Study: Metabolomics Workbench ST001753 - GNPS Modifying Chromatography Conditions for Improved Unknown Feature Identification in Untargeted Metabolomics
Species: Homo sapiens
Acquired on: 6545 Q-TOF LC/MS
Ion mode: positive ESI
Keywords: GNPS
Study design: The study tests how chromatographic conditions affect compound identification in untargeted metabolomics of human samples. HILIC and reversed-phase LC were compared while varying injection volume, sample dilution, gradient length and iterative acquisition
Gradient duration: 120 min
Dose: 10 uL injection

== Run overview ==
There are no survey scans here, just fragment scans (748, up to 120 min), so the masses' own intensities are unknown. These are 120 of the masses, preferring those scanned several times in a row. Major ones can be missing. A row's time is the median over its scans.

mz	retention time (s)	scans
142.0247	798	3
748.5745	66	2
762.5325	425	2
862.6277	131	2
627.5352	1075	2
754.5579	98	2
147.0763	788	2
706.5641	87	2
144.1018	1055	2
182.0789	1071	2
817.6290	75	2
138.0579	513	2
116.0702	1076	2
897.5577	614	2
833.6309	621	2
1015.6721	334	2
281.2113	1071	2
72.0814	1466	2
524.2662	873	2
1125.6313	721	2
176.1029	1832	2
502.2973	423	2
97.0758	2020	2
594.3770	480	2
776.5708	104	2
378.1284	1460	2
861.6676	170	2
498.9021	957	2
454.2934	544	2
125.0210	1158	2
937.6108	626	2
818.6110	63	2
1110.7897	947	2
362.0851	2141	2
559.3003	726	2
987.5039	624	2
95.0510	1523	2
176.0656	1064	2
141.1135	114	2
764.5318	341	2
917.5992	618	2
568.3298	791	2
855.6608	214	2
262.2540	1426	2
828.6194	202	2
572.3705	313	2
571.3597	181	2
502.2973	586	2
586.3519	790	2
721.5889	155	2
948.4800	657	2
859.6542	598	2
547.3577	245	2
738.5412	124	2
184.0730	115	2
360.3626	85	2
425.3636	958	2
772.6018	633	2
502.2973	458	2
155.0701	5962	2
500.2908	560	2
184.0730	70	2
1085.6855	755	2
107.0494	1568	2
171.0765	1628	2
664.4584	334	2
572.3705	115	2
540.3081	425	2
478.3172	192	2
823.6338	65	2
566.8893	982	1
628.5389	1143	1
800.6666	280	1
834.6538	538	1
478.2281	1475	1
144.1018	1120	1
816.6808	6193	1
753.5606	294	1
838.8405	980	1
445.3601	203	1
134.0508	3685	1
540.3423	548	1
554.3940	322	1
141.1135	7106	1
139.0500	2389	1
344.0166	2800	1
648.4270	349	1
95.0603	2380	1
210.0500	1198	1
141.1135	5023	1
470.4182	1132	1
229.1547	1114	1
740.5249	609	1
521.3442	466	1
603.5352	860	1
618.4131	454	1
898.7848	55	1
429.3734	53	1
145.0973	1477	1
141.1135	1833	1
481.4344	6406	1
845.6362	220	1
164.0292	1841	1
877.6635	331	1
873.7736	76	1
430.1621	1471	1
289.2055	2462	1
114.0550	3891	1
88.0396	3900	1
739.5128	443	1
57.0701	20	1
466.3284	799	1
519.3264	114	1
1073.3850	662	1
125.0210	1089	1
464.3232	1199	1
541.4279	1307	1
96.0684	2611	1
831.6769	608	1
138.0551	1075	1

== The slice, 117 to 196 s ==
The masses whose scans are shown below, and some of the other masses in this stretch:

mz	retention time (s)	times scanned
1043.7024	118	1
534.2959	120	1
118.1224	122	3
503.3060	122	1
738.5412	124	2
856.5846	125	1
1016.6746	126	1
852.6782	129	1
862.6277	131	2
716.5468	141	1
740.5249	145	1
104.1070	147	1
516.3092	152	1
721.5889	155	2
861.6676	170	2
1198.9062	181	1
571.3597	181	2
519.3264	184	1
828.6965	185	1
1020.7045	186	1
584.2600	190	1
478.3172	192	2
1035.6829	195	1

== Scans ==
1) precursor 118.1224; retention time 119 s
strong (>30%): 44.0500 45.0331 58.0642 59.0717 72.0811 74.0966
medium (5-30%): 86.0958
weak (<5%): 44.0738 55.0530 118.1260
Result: [M+H]+ of C6H15NO, probably N,N-Diethylethanolamine, CCN(CC)CCO. (p = 0.77).
Structure candidates for C6H15NO [M+H]+, most likely first: N,N-Diethylethanolamine, CCN(CC)CCO 0.77 | none of these 0.23
Peak assignments: 44.0500 C2H6N+ | 45.0331 C2H5O+ | 55.0530 C4H7+ | 58.0642 C3H8N+ | 72.0811 C4H10N+ | 74.0966 C4H12N+ | 86.0958 C5H12N+

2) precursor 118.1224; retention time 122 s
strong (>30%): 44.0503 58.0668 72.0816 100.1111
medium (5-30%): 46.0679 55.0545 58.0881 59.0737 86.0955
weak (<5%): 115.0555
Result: [M+H]+ of C6H15NO, probably N,N-Diethylethanolamine, CCN(CC)CCO. (p = 0.75).
Structure candidates for C6H15NO [M+H]+, most likely first: N,N-Diethylethanolamine, CCN(CC)CCO 0.75 | none of these 0.25
Peak assignments: 44.0503 C2H6N+ | 55.0545 C4H7+ | 58.0668 C3H8N+ | 72.0816 C4H10N+ | 86.0955 C5H12N+ | 100.1111 C6H14N+

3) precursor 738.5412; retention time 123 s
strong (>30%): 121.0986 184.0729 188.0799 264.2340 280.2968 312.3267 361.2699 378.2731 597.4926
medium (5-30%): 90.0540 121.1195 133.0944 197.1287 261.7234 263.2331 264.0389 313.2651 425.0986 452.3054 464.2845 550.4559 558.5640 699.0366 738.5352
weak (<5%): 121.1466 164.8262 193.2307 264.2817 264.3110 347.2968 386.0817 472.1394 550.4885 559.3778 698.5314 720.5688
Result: Tentative composition C42H77NO7P+. Another ion of the same compound would help confirm this. (p = 0.64).
Peak assignments: 90.0540 C3H8NO2+ | 184.0729 C5H15NO4P+ | 197.1287 C8H22O3P+ | 264.2340 C17H30NO+ | 312.3267 C20H42NO+ | 550.4559 C30H65NO5P+ | 558.5640 C38H72NO+ | 597.4926 C39H65O4+

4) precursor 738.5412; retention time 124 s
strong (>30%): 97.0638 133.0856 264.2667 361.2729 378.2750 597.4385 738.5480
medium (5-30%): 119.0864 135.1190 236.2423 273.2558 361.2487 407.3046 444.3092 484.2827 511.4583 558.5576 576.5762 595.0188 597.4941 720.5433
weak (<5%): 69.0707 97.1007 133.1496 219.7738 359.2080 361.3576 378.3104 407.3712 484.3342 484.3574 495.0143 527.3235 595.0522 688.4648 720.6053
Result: Tentative composition C42H77NO7P+. (p = 0.58). Class: Glycerophospholipids.
Peak assignments: 69.0707 C5H9+ | 97.0638 C6H9O+ | 119.0864 C9H11+ | 264.2667 C18H34N+ | 273.2558 C20H33+ | 361.2487 C19H38O4P+ | 361.2729 C23H37O3+ | 378.2750 C19H41NO4P+ | 378.3104 C20H45NO3P+ | 484.2827 C25H43NO6P+ | 558.5576 C38H72NO+ | 597.4941 C39H65O4+ | 738.5480 C42H77NO7P+ precursor

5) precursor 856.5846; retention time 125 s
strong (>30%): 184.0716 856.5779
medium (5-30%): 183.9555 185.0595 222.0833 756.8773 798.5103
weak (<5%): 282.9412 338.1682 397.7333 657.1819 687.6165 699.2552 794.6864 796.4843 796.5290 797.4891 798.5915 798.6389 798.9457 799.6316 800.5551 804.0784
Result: Level 3: PC 42:9 | C50H82NO8P | [M+H]+.
Peak assignments: 184.0716 C5H15NO4P+ | 798.5103 C46H73NO8P+ | 800.5551 C47H79NO7P+ | 856.5779 C50H83NO8P+ precursor

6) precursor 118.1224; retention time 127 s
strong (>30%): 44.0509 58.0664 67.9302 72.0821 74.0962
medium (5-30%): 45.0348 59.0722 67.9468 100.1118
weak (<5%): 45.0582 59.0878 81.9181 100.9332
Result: C6H15NO, [M+H]+: N,N-Diethylethanolamine or an isomer (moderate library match). CCN(CC)CCO.
Peak assignments: 44.0509 C2H6N+ | 45.0348 C2H5O+ | 58.0664 C3H8N+ | 72.0821 C4H10N+ | 74.0962 C4H12N+ | 100.1118 C6H14N+

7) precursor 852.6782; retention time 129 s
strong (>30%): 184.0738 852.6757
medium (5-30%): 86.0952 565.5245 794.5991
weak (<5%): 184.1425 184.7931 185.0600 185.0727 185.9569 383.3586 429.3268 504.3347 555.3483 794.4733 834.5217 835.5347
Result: C50H95NO7P+; most likely C50H94NO7P as [M+H]+. No structure assigned. (p = 0.89).
Peak assignments: 86.0952 C5H12N+ | 184.0738 C5H15NO4P+ | 565.5245 C36H69O4+ | 794.5991 C46H85NO7P+ | 852.6757 C50H95NO7P+ precursor

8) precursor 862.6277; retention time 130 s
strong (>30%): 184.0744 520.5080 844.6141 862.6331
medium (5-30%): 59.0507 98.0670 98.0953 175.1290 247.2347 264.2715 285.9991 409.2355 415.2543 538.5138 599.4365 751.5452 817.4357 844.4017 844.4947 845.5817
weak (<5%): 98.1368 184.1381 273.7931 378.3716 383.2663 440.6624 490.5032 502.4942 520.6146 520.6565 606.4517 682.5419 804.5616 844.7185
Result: Lipid: PC 42:6 (C50H88NO8P, [M+H]+).
Peak assignments: 59.0507 C3H7O+ | 98.0953 C6H12N+ | 264.2715 C18H34N+ | 502.4942 C34H64NO+ | 520.5080 C34H66NO2+ | 844.6141 C50H87NO7P+ | 862.6331 C50H89NO8P+ precursor

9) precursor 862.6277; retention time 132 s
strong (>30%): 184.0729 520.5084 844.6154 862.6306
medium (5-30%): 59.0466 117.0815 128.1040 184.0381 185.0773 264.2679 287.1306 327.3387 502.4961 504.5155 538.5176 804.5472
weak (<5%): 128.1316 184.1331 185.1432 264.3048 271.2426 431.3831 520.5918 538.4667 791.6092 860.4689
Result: phosphatidylcholine; PC 42:6; C50H88NO8P; [M+H]+.
Peak assignments: 184.0729 C5H15NO4P+ | 264.2679 C18H34N+ | 502.4961 C34H64NO+ | 504.5155 C34H66NO+ | 520.5084 C34H66NO2+ | 538.5176 C34H68NO3+ | 804.5472 C46H79NO8P+ | 844.6154 C50H87NO7P+ | 862.6306 C50H89NO8P+ precursor

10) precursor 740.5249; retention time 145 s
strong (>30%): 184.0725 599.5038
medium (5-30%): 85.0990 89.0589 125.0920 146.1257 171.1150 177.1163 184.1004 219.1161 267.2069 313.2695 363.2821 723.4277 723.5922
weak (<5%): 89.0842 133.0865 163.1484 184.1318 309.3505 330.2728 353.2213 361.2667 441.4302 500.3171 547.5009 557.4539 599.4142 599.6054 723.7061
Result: Ion formula C41H75NO8P+; adduct and structure open. (p = 0.98). Class: Glycerophospholipids.
Peak assignments: 184.0725 C5H15NO4P+ | 267.2069 C13H32O3P+ | 599.5038 C39H67O4+

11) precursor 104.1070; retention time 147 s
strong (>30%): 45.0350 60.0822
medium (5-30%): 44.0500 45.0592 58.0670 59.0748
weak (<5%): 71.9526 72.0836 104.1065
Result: Choline, C5H14NO, [M]+, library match (level 2). SMILES C[N+](C)(C)CCO.
Peak assignments: 44.0500 C2H6N+ | 45.0350 C2H5O+ | 60.0822 C3H10N+ protonated trimethylamine | 104.1065 C5H14NO+ precursor

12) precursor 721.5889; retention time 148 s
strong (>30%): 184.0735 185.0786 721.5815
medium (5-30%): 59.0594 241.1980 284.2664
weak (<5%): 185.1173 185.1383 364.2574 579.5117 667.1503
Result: C39H82N2O7P+; most likely C39H81N2O7P as [M+H]+. No structure assigned. (p = 0.71).
Peak assignments: 59.0594 C2H7N2+ | 184.0735 C5H15NO4P+ | 721.5815 C39H82N2O7P+ precursor

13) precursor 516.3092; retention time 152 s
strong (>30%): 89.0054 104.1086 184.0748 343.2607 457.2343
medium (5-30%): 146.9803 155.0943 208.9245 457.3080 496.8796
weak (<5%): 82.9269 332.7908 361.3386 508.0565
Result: Tentatively the lipid LPC 16:1 (C24H48NO7P, [M+Na]+). (p = 0.51).
Peak assignments: 104.1086 C5H14NO+ | 457.2343 C21H39NaO7P+ | 457.3080 C23H47NaO5P+

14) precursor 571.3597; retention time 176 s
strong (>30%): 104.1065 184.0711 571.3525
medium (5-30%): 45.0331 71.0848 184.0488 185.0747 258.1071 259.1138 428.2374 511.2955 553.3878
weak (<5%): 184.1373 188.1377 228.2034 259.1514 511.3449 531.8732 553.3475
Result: By mass alone: 104.1065 C5H14NO+, 71.0848 C5H11+, 45.0331 C2H5O+. Formula: undetermined. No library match.

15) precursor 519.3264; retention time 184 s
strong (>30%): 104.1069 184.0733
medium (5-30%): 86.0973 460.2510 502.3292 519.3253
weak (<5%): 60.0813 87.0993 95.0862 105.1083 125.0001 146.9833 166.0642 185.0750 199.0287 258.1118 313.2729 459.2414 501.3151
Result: By mass alone: 104.1069 C5H14NO+, 86.0973 C5H12N+. Formula: undetermined. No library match.

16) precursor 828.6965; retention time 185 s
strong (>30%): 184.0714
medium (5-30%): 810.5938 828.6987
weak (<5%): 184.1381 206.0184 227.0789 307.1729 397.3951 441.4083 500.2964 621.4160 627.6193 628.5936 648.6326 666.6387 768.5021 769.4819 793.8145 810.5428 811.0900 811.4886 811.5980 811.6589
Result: Probably SM 42:3;O2, C47H91N2O6P, as [M+NH4]+. (p = 0.77).
Peak assignments: 184.0714 C7H10N3O3+ | 828.6987 C47H95N3O6P+ precursor

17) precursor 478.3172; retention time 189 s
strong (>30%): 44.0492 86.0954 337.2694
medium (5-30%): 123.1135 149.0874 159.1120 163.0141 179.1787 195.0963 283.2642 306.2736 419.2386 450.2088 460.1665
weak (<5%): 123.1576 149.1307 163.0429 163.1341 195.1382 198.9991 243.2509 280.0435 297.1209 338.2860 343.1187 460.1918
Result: By mass alone: 86.0954 C5H12N+, 44.0492 C2H6N+. Formula: undetermined. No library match.

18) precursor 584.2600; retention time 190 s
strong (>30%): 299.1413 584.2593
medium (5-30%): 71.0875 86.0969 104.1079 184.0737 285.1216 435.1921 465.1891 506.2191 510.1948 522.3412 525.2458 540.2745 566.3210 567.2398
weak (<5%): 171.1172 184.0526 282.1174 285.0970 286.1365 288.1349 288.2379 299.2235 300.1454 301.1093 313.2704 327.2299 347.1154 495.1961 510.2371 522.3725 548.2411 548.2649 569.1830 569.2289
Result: Precursor loses CO2 to 540.2745. By mass alone: 104.1079 C5H14NO+, 86.0969 C5H12N+. Formula: undetermined. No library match.

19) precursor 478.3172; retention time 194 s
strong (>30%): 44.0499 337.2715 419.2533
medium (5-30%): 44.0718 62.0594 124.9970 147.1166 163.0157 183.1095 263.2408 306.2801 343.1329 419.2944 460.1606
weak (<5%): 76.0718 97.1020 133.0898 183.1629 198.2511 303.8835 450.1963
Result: By mass alone: 62.0594 C2H8NO+, 44.0499 C2H6N+. Formula: undetermined. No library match.

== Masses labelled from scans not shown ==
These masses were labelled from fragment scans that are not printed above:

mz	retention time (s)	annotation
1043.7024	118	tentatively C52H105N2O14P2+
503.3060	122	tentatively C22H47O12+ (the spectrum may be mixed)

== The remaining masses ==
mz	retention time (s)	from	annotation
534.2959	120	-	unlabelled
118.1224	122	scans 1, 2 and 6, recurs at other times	likely N,N-Diethylethanolamine, C6H15NO [M+H]+, usually a lab contaminant (perhaps background, or a peak's tail)
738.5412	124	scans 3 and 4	tentatively C42H77NO7P+
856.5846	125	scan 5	PC 42:9, C50H82NO8P [M+H]+
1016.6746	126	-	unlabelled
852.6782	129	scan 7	probably C50H94NO7P [M+H]+
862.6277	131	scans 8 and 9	PC 42:6, C50H88NO8P [M+H]+
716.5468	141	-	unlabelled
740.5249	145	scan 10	C41H75NO8P+
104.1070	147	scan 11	putatively Choline, C5H14NO [M]+
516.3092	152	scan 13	tentatively LPC 16:1, C24H48NO7P [M+Na]+
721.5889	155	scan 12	probably C39H81N2O7P [M+H]+
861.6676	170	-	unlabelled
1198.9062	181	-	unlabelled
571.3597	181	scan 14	unlabelled
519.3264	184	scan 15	unlabelled
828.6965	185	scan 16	likely SM 42:3;O2, C47H91N2O6P [M+NH4]+
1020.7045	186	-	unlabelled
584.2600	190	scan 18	unlabelled
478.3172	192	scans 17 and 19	unlabelled
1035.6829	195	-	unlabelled